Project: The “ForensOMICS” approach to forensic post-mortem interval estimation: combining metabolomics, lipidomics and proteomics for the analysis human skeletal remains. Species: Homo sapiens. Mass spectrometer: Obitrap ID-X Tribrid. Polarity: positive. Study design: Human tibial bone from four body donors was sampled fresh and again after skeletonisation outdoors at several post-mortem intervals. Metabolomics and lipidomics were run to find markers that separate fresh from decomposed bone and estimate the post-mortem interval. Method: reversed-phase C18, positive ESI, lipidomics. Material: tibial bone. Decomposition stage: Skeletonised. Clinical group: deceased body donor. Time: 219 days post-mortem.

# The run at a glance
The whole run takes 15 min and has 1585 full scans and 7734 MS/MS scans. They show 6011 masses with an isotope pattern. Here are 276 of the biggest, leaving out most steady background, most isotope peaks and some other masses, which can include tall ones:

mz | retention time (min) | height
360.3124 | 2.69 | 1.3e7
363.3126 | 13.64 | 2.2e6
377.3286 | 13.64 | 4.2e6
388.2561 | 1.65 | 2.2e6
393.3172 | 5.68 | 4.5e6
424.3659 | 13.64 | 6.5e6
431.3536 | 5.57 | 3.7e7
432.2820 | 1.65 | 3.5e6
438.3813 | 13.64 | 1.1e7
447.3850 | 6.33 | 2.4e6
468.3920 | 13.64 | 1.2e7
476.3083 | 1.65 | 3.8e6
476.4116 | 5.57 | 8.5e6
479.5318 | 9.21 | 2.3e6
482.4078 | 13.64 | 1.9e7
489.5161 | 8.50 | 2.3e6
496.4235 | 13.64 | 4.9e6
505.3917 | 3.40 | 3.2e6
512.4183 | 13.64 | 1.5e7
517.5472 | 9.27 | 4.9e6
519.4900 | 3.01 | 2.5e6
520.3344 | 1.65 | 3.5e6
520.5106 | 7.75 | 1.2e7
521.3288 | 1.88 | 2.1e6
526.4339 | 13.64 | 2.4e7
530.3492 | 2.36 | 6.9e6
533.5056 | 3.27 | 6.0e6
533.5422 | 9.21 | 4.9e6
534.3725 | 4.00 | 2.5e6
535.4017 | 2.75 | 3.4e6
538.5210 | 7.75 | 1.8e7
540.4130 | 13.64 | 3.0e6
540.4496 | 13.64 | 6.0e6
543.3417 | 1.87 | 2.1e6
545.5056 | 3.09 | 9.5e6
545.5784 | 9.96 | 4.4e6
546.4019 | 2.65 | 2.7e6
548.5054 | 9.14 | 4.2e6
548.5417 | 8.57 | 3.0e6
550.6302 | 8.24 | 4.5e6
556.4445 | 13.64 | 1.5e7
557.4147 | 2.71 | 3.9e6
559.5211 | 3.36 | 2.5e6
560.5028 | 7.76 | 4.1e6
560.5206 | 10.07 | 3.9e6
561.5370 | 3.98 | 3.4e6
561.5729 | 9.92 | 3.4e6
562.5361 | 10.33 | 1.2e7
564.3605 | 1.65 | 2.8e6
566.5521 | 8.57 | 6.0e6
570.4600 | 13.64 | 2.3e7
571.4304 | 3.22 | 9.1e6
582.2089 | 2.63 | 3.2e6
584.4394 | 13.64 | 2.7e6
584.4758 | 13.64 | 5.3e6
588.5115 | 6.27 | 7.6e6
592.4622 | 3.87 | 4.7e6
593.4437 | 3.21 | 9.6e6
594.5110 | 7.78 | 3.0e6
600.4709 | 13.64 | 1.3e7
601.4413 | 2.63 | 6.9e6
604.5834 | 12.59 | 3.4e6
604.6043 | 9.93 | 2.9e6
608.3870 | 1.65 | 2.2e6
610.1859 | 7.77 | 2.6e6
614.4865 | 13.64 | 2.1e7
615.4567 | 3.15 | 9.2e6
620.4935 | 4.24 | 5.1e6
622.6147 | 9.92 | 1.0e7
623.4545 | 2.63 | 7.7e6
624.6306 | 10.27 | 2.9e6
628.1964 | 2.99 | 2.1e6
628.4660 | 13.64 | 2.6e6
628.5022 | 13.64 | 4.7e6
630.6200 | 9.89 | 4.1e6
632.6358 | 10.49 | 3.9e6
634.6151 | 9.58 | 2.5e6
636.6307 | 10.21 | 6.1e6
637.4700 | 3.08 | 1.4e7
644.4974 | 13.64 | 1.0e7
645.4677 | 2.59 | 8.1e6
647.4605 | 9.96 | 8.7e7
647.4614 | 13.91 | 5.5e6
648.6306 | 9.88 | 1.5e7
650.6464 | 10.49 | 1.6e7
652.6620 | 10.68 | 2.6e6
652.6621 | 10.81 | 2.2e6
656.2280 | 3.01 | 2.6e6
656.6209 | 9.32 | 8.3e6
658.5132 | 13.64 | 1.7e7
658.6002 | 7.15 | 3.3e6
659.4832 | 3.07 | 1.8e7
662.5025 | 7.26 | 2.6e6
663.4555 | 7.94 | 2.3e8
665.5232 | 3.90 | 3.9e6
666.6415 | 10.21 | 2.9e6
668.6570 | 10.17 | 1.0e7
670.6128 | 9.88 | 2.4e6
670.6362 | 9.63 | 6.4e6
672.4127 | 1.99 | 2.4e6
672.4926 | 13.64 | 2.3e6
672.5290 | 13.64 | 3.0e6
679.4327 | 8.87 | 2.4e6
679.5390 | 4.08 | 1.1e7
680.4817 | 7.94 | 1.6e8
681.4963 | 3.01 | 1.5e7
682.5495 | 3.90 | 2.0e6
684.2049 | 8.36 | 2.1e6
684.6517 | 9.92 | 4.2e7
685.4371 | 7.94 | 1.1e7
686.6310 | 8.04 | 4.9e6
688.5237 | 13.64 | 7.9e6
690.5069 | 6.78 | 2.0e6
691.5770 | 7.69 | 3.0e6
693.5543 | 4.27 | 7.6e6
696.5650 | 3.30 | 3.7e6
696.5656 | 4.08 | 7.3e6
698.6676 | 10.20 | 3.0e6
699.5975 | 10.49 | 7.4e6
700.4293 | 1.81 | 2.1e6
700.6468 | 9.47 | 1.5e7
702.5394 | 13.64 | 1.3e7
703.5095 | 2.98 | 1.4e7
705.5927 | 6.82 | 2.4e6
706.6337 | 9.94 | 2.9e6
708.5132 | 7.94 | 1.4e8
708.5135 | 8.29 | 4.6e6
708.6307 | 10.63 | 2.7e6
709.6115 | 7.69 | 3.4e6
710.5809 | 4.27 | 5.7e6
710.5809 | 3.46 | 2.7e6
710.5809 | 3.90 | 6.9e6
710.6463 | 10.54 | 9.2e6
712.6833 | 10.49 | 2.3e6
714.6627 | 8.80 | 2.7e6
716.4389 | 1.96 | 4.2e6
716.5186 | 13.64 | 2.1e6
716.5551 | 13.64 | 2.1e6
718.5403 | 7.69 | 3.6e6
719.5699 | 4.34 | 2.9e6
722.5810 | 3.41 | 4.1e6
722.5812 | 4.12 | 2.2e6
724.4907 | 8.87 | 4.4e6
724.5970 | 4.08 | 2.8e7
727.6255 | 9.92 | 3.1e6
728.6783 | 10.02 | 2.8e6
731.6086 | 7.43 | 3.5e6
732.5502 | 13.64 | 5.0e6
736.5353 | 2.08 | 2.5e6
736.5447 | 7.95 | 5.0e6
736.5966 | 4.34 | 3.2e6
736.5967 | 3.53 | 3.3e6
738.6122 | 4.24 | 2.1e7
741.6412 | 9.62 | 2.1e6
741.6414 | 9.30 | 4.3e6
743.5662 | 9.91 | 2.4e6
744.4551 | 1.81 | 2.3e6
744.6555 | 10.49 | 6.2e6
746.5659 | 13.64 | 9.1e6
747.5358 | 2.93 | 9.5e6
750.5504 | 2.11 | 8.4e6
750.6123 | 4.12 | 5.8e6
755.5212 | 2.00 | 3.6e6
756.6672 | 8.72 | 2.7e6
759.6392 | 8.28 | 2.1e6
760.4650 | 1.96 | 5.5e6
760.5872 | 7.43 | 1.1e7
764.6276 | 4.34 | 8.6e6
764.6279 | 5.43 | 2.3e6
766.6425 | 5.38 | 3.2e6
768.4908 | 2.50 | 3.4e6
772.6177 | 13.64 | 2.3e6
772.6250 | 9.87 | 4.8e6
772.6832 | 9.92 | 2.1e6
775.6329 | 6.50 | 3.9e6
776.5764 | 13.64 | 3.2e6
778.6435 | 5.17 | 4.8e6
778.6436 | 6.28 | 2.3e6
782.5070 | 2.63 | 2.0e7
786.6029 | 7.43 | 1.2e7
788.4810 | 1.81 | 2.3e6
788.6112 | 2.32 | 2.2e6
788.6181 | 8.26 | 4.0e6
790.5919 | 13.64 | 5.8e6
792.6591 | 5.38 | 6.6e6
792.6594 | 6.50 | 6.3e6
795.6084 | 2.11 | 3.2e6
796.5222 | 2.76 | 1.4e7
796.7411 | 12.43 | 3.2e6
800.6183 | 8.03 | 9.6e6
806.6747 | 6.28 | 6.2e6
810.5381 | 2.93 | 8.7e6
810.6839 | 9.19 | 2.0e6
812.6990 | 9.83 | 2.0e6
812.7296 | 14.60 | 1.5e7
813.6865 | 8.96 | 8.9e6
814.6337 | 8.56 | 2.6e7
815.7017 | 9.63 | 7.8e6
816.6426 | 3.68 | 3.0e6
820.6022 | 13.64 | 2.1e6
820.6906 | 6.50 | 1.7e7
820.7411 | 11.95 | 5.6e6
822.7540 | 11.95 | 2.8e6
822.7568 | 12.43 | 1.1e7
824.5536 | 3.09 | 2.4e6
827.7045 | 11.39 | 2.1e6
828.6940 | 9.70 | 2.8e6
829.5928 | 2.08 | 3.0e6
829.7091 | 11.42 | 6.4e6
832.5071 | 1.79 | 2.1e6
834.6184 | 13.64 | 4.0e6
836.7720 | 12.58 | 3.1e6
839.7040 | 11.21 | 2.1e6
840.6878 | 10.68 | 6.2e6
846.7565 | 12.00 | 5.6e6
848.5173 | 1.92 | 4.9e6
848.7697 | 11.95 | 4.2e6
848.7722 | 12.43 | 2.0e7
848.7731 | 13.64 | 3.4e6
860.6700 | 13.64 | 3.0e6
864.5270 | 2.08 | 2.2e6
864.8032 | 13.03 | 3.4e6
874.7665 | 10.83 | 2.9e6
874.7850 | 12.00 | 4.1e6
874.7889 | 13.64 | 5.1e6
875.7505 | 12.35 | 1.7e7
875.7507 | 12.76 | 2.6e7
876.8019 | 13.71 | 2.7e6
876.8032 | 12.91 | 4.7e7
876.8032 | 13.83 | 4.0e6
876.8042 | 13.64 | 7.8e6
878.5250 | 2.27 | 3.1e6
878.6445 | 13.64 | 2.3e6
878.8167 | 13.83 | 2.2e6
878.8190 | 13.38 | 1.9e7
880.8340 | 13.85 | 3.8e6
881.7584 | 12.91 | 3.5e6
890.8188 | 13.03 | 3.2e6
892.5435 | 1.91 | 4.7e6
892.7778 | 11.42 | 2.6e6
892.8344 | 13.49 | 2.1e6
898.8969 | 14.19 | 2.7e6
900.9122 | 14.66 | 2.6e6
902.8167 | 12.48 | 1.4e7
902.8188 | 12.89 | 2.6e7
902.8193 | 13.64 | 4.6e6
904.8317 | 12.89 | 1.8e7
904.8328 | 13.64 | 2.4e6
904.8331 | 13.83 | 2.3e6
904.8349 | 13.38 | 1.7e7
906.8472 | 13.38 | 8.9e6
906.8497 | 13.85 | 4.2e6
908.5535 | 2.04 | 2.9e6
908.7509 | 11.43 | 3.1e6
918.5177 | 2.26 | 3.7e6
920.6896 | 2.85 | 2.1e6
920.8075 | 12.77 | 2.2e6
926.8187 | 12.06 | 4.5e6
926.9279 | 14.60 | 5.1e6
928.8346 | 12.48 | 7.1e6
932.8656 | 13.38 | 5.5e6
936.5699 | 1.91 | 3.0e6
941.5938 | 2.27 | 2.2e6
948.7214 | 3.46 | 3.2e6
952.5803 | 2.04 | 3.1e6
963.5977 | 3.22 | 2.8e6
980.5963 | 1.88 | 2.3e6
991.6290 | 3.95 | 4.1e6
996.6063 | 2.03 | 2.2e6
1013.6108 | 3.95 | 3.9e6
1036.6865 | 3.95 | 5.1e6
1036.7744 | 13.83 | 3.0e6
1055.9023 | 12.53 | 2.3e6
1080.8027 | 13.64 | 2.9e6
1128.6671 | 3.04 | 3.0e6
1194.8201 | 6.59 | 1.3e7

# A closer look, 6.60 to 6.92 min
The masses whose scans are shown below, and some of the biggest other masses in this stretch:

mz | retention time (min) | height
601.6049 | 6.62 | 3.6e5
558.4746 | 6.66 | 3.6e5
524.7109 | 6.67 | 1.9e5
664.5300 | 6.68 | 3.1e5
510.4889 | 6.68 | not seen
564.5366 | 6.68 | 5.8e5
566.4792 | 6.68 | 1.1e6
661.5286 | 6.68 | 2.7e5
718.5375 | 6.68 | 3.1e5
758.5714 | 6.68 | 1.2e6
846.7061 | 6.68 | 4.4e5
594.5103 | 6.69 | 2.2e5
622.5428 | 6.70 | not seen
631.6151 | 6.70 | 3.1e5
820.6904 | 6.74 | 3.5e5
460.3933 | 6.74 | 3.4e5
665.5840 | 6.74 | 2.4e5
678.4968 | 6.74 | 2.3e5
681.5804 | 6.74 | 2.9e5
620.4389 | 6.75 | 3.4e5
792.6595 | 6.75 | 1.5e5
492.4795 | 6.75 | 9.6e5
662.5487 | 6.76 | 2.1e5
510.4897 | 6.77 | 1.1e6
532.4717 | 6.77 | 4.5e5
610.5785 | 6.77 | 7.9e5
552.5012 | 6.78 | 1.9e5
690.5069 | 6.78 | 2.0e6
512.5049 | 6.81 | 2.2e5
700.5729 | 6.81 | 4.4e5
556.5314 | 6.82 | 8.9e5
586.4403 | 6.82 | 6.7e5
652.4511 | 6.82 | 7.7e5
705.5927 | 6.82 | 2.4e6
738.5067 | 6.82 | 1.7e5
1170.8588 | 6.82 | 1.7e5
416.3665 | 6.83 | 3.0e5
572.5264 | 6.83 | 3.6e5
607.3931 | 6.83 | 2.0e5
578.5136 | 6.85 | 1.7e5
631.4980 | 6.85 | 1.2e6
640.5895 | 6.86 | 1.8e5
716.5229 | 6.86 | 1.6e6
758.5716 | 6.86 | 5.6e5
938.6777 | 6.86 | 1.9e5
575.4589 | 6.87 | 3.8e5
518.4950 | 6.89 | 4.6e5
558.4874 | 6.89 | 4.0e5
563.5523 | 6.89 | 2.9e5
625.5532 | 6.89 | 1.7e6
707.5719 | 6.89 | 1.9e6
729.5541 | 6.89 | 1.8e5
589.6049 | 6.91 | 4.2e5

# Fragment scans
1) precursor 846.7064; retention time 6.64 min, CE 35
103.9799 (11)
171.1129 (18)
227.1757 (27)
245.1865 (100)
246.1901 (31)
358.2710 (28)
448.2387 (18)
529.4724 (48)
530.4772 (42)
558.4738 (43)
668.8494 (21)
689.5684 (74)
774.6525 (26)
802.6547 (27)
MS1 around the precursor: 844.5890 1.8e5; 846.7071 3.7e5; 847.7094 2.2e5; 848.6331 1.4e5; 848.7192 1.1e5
Ion formula probably C47H97N3O7P+. This ion alone may not settle the call.
Assigned peaks:
  171.1129 = C8H15N2O2+
  227.1757 = C12H23N2O2+
  245.1865 = C12H25N2O3+
  358.2710 = C18H36N3O4+

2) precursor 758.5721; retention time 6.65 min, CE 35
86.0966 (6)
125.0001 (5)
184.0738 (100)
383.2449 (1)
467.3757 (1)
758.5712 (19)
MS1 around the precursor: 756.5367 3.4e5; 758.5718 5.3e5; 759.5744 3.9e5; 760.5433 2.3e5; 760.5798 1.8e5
phosphatidylcholine; PC 34:2; C42H80NO8P; [M+H]+.
Assigned peaks:
  86.0966 = C5H12N+
  125.0001 = C2H6O4P+
  184.0738 = C5H15NO4P+
  758.5712 = C42H81NO8P+ (precursor)

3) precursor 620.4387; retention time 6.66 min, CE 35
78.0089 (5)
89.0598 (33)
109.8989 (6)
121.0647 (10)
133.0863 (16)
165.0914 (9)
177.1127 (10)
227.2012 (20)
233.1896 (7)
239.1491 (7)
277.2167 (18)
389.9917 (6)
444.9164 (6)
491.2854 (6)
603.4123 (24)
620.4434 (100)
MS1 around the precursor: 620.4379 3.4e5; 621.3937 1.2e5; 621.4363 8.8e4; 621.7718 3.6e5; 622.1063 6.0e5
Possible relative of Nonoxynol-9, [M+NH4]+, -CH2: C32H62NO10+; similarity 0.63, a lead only. Neutral losses: NH3 to 603.4123. Low-mass fragments fit 165.0914 C10H13O2+, 121.0647 C8H9O+, 89.0598 C4H9O2+.

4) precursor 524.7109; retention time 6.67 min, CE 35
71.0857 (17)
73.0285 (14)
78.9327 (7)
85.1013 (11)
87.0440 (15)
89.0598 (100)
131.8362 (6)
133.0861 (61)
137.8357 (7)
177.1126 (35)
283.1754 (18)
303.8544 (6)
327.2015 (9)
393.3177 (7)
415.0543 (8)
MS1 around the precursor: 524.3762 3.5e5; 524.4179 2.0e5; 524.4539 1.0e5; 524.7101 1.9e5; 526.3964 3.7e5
Low-mass fragments fit 89.0598 C4H9O2+, 87.0440 C4H7O2+, 85.1013 C6H13+, 73.0285 C3H5O2+, 71.0857 C5H11+. The spectrum may be mixed.

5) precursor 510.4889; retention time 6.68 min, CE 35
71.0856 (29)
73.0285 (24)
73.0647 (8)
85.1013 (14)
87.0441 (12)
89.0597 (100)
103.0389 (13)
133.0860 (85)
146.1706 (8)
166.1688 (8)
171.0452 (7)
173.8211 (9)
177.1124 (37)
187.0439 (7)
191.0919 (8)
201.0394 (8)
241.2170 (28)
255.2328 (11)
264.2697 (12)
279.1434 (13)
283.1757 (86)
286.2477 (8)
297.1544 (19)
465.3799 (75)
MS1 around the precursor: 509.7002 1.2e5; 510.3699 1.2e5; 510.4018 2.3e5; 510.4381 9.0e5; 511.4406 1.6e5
Ion formula probably C32H64NO3+.
Candidates for C32H63NO3 [M+H]+, with the chance of each:
  N-myristoyl-3-ketodihydrosphingosine, CCCCCCCCCCCCCCCC(=O)C(CO)NC(=O)CCCCCCCCCCCCC: 18%
  other: 82%
Assigned peaks:
  71.0856 = C5H11+
  73.0285 = C3H5O2+
  73.0647 = C4H9O+
  85.1013 = C6H13+
  87.0441 = C4H7O2+
  103.0389 = C4H7O3+
  241.2170 = C15H29O2+
  255.2328 = C16H31O2+
  264.2697 = C18H34N+

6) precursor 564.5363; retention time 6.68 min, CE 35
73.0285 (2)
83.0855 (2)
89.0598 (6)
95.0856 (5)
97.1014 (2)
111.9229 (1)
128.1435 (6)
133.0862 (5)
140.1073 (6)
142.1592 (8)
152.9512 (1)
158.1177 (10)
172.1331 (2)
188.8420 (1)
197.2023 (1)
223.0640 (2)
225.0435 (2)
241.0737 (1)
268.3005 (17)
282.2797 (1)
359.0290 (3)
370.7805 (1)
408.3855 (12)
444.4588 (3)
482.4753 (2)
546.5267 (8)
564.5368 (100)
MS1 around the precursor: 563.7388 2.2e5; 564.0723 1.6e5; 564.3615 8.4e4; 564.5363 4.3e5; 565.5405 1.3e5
The ion is C36H70NO3+. This scan alone may not settle the call.
Assigned peaks:
  73.0285 = C3H5O2+
  83.0855 = C6H11+
  95.0856 = C7H11+
  97.1014 = C7H13+
  128.1435 = C8H18N+
  140.1073 = C8H14NO+
  142.1592 = C9H20N+
  158.1177 = C8H16NO2+
  172.1331 = C9H18NO2+
  268.3005 = C18H38N+
  282.2797 = C18H36NO+
  408.3855 = C26H50NO2+
  546.5267 = C36H68NO2+
  564.5368 = C36H70NO3+ (precursor)

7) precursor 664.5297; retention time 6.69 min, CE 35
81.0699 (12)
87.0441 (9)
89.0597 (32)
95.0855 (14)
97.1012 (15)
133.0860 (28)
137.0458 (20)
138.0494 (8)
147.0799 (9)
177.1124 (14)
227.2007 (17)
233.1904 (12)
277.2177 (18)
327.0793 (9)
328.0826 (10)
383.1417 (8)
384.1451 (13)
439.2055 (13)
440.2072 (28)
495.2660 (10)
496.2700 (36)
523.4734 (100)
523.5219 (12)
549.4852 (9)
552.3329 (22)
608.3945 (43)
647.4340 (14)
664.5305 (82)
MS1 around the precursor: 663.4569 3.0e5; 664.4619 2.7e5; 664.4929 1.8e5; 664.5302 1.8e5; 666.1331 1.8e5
Low-mass fragments fit 137.0458 C5H5N4O+, 97.1012 C7H13+, 95.0855 C7H11+, 89.0597 C4H9O2+, 87.0441 C4H7O2+, 81.0699 C6H9+. The spectrum may be mixed.

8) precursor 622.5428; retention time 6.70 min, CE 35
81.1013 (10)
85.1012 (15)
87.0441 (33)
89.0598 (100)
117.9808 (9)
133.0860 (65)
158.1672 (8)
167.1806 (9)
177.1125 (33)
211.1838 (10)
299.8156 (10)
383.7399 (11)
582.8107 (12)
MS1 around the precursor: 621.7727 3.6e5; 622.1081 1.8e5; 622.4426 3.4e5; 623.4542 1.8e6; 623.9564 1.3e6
Low-mass fragments fit 89.0598 C4H9O2+, 87.0441 C4H7O2+, 85.1012 C6H13+.

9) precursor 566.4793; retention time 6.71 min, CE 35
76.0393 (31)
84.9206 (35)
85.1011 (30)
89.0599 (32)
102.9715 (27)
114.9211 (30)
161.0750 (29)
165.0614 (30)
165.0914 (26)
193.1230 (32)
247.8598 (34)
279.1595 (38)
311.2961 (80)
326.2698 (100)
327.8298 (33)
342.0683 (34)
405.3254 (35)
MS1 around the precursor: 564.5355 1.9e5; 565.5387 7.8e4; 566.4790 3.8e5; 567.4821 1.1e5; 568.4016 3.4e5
Ion formula probably C34H64NO5+.

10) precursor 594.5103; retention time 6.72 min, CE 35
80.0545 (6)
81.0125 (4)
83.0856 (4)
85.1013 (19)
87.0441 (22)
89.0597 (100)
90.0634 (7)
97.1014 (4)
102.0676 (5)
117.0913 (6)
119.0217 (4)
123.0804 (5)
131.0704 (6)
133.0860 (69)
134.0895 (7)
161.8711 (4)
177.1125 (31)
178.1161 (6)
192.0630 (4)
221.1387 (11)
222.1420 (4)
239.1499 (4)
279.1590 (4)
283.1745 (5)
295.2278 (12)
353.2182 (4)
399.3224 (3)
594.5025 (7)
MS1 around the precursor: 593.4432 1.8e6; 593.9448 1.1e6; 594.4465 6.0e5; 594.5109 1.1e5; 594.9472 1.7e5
Likely formula C36H64O5 ([M+NH4]+, ion C36H68NO5+). This scan alone may not settle the call. The spectrum may be mixed.
Assigned peaks:
  83.0856 = C6H11+
  85.1013 = C6H13+
  87.0441 = C4H7O2+
  97.1014 = C7H13+
  117.0913 = C6H13O2+
  123.0804 = C8H11O+
  131.0704 = C6H11O3+
  279.1590 = C16H23O4+
  295.2278 = C18H31O3+

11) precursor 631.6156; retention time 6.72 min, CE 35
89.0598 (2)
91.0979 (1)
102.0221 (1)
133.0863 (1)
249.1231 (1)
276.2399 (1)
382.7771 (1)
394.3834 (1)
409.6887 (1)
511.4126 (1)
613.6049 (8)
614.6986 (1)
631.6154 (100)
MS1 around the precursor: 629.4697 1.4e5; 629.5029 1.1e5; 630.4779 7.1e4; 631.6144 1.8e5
Neutral losses: H2O to 613.6049. Low-mass fragments fit 89.0598 C4H9O2+.

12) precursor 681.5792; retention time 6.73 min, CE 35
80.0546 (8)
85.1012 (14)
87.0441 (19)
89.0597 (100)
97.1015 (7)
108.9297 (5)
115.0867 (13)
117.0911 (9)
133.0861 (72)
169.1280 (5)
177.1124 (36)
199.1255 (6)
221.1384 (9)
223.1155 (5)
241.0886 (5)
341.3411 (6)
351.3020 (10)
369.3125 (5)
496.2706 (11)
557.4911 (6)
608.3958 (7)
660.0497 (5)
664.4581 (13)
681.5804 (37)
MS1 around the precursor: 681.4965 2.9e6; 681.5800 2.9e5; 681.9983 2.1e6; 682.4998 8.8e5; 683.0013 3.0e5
Low-mass fragments fit 117.0911 C6H13O2+, 115.0867 C5H11N2O+, 97.1015 C7H13+, 89.0597 C4H9O2+, 87.0441 C4H7O2+, 85.1012 C6H13+. The spectrum may be mixed.

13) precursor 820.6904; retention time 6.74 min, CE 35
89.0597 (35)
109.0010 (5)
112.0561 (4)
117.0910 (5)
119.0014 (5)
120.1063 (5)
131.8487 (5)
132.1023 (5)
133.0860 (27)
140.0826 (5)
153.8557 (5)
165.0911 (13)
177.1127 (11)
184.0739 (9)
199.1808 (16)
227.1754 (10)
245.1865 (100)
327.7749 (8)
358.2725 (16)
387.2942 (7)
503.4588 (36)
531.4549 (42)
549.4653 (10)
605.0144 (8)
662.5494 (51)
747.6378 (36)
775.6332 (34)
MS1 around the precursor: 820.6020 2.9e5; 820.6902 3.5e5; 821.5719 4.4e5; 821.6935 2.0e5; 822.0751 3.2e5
Neutral losses: C2H7N to 775.6332. Low-mass fragments fit 117.0910 C6H13O2+, 89.0597 C4H9O2+.

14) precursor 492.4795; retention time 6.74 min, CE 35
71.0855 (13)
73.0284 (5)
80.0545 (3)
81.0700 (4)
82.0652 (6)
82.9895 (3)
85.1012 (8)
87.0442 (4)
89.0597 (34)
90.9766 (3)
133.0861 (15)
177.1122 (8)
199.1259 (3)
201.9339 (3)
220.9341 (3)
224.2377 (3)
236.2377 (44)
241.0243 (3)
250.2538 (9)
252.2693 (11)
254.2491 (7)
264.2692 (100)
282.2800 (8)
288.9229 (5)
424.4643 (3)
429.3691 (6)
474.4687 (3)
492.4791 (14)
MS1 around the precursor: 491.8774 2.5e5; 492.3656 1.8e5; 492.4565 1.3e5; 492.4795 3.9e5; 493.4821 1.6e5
A weak lead: Cer 32:1;O2, C32H63NO3, [M+H-H2O]+. The spectrum may be mixed.
Assigned peaks:
  71.0855 = C5H11+
  73.0284 = C3H5O2+
  82.0652 = C5H8N+
  85.1012 = C6H13+
  87.0442 = C4H7O2+
  236.2377 = C16H30N+
  250.2538 = C17H32N+
  252.2693 = C17H34N+
  264.2692 = C18H34N+
  282.2800 = C18H36NO+
  492.4791 = C32H62NO2+ (precursor)

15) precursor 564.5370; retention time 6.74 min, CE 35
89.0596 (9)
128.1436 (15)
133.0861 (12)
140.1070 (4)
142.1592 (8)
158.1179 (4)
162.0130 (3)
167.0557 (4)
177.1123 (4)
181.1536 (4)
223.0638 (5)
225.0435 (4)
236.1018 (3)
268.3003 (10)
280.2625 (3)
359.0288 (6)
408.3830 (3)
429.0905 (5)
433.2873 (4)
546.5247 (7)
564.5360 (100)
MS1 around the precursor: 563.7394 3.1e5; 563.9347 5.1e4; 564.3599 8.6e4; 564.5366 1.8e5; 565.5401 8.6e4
Ion formula probably C36H70NO3+. The spectrum may be mixed.
Candidates for C36H69NO3 [M+H]+, with the chance of each:
  CCCCCCCCC=CCCCCCCCCNC(=O)CCCCCCCCCCCCCCCCC(=O)O (in silico): 10%
  other: 90%
Assigned peaks:
  128.1436 = C8H18N+
  140.1070 = C8H14NO+
  142.1592 = C9H20N+
  158.1179 = C8H16NO2+
  268.3003 = C18H38N+
  408.3830 = C26H50NO2+
  546.5247 = C36H68NO2+
  564.5360 = C36H70NO3+ (precursor)

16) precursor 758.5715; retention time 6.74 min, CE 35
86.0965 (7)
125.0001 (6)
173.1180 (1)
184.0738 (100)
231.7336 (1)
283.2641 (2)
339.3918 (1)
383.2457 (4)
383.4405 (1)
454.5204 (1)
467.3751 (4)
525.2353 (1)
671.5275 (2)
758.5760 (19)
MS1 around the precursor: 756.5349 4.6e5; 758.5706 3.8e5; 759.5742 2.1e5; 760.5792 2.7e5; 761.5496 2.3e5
Lipid: PC 34:2 (C42H80NO8P, [M+H]+).
Assigned peaks:
  86.0965 = C5H12N+
  125.0001 = C2H6O4P+
  184.0738 = C5H15NO4P+
  467.3751 = C28H51O5+
  758.5760 = C42H81NO8P+ (precursor)

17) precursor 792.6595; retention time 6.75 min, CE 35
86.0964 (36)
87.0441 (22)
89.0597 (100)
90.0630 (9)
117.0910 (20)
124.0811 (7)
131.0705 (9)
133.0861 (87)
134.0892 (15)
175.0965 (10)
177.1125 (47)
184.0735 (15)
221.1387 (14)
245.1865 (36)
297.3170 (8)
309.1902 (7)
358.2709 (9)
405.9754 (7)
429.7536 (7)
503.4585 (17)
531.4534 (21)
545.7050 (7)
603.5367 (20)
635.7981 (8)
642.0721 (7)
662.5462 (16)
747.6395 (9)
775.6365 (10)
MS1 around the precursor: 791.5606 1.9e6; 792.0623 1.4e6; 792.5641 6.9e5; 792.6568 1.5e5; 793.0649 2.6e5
Ion formula probably C45H86N5O6+. This scan alone may not settle the call. The spectrum may be mixed.
Assigned peaks:
  86.0964 = C5H12N+
  87.0441 = C4H7O2+
  117.0910 = C6H13O2+
  131.0705 = C6H11O3+
  175.0965 = C8H15O4+
  245.1865 = C12H25N2O3+
  358.2709 = C18H36N3O4+
  503.4585 = C32H59N2O2+
  531.4534 = C33H59N2O3+
  603.5367 = C39H71O4+
  662.5462 = C39H72N3O5+

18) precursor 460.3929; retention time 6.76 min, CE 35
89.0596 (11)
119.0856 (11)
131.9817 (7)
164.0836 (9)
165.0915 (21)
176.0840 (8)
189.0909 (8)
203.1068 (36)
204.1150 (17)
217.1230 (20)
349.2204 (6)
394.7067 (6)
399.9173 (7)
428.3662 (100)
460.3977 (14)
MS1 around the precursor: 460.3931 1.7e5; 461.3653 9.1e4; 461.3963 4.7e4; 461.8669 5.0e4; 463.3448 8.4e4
Formula candidates: C26H55NO3P+ 0.21. Neutral losses: CH4O to 428.3662. Low-mass fragments fit 165.0915 C10H13O2+, 119.0856 C9H11+, 89.0596 C4H9O2+.

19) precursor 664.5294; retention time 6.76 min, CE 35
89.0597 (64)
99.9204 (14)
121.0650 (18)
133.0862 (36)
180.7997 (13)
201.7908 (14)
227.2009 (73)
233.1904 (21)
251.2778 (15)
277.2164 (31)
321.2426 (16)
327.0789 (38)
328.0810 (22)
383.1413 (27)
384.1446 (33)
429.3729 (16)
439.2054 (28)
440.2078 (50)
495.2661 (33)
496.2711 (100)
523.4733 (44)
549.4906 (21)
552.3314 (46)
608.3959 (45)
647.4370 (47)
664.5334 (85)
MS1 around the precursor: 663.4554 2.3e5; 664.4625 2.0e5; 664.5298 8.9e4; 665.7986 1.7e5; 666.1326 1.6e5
Low-mass fragments fit 121.0650 C8H9O+, 89.0597 C4H9O2+. The spectrum may be mixed.

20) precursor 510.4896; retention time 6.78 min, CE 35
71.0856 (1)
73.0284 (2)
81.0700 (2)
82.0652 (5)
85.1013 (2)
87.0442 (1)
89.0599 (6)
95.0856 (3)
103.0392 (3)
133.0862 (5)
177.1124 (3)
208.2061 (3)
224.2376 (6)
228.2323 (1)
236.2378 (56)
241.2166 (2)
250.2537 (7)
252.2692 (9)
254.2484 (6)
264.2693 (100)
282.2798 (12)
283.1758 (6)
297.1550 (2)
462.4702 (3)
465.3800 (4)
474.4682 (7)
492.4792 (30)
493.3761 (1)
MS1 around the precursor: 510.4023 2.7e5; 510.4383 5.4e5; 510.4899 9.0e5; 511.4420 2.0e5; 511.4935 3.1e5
Appears at about the same time as scan 14, and the two masses fit one molecule, C32H63NO3, as [M+H-H2O]+ there and [M+H]+ here. A weak lead: Cer 32:1;O2, C32H63NO3, [M+H]+. The spectrum may be mixed.
Assigned peaks:
  82.0652 = C5H8N+
  224.2376 = C15H30N+
  236.2378 = C16H30N+
  250.2537 = C17H32N+
  252.2692 = C17H34N+
  254.2484 = C16H32NO+
  264.2693 = C18H34N+
  282.2798 = C18H36NO+
  474.4682 = C32H60NO+
  492.4792 = C32H62NO2+

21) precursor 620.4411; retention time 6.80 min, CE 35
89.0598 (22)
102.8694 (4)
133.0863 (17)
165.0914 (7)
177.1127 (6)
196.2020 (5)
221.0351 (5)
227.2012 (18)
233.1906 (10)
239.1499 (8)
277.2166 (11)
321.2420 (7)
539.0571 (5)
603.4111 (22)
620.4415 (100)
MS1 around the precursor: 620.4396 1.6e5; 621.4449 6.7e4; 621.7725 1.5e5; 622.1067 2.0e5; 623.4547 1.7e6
Low-mass fragments fit 165.0914 C10H13O2+, 89.0598 C4H9O2+.

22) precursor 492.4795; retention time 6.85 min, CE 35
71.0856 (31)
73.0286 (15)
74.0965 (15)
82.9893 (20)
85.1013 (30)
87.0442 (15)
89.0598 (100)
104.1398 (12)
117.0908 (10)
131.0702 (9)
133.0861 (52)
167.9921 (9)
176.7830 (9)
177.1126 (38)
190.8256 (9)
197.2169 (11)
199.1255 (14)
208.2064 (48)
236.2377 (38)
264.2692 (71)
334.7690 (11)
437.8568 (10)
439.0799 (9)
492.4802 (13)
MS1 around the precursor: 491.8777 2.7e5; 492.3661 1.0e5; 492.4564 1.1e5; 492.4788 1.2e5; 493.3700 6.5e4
A weak lead: Cer 32:1;O2, C32H63NO3, [M+H-H2O]+. This scan alone may not settle the call. The spectrum may be mixed.
Assigned peaks:
  71.0856 = C5H11+
  73.0286 = C3H5O2+
  74.0965 = C4H12N+
  85.1013 = C6H13+
  87.0442 = C4H7O2+
  117.0908 = C6H13O2+
  208.2064 = C14H26N+
  236.2377 = C16H30N+
  264.2692 = C18H34N+
  492.4802 = C32H62NO2+ (precursor)

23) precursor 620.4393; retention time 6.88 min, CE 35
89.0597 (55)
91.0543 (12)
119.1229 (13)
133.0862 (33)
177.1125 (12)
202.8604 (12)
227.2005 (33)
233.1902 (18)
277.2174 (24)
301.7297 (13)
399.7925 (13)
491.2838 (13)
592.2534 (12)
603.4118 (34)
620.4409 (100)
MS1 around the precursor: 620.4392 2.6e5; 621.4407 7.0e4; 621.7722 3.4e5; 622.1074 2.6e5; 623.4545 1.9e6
Likely formula C32H58O10 ([M+NH4]+, ion C32H62NO10+).
Candidates for C32H58O10 [M+NH4]+, with the chance of each:
  Igepal CA, CC(C)(C)CC(C)(C)c1ccc(OCCOCCOCCOCCOCCOCCOCCOCCOCCO)cc1: 36%
  CCCCCCCCc1ccc(OCCOCCOCCOCCOCCOCCOCCOCCOCCO)cc1: 17%
  CCCCCCCCc1ccccc1OCCOCCOCCOCCOCCOCCOCCOCCOCCO: 3%
  other: 44%
Assigned peaks:
  89.0597 = C4H9O2+
  91.0543 = C7H7+
  177.1125 = C8H17O4+
  227.2005 = C14H27O2+
  233.1902 = C16H25O+
  277.2174 = C18H29O2+
  603.4118 = C32H59O10+
  620.4409 = C32H62NO10+ (precursor)

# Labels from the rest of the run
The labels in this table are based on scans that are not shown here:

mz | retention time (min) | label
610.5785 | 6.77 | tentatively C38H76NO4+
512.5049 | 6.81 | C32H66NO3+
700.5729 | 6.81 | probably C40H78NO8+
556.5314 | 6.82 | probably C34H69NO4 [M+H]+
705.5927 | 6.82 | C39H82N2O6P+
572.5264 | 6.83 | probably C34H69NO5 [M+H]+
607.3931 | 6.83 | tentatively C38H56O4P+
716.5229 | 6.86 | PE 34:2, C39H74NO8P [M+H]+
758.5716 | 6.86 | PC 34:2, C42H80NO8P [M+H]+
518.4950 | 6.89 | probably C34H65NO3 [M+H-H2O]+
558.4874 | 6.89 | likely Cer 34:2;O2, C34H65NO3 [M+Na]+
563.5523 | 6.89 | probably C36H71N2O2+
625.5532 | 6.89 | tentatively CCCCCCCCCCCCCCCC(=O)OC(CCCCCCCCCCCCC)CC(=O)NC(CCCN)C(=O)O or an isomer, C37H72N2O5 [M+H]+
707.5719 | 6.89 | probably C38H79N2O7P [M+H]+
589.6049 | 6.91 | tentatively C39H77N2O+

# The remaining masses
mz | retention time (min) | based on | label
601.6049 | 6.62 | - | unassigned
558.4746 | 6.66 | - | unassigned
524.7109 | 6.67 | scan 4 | unassigned
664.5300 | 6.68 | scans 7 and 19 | unassigned
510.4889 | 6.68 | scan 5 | tentatively C32H64NO3+ (not in the survey scan, so doubtful)
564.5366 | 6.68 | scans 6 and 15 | probably C36H70NO3+
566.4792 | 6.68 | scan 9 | tentatively C34H64NO5+
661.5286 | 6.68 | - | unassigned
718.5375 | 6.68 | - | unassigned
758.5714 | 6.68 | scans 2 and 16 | PC 34:2, C42H80NO8P [M+H]+
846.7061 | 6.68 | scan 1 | tentatively C47H97N3O7P+
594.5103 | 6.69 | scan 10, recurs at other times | probably C36H64O5 [M+NH4]+ (the spectrum may be mixed) (perhaps background, or a peak's tail)
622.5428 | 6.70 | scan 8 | unassigned
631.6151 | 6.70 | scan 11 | unassigned
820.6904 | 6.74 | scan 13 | unassigned
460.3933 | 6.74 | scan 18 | unassigned
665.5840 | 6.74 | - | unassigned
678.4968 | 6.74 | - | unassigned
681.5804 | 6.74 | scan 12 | unassigned
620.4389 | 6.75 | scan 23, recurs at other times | probably C32H58O10 [M+NH4]+ (perhaps background, or a peak's tail)
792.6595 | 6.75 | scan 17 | tentatively C45H86N5O6+ (the spectrum may be mixed)
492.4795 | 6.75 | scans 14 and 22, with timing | probably [M+H-H2O]+ of the molecule that gives 510.4897 (tentatively Cer 32:1;O2)
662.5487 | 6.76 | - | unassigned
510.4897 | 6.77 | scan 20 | tentatively Cer 32:1;O2, C32H63NO3 [M+H]+ (the spectrum may be mixed)
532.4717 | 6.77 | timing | probably [M+Na]+ of the molecule that gives 510.4897 (tentatively Cer 32:1;O2)
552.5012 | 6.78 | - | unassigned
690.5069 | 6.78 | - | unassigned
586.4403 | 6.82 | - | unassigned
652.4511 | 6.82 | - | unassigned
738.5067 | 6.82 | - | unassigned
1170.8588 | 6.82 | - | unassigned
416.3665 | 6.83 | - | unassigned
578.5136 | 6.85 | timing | probably [M+Na]+ of the molecule that gives 556.5314 (C34H69NO4)
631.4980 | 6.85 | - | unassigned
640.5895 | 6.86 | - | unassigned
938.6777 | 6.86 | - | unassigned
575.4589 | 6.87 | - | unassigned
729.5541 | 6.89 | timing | probably [M+Na]+ of the molecule that gives 707.5719 (C38H79N2O7P)

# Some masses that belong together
- At 6.77 min, 3 masses probably come from one molecule, tentatively Cer 32:1;O2 (C32H63NO3): 510.4897 [M+H]+, 532.4717 [M+Na]+ and 492.4795 [M+H-H2O]+.
- At 6.82 min, 2 masses probably come from one molecule, C34H69NO4: 556.5314 [M+H]+ and 578.5136 [M+Na]+.
- At 6.89 min, 2 masses probably come from one molecule, C38H79N2O7P: 707.5719 [M+H]+ and 729.5541 [M+Na]+.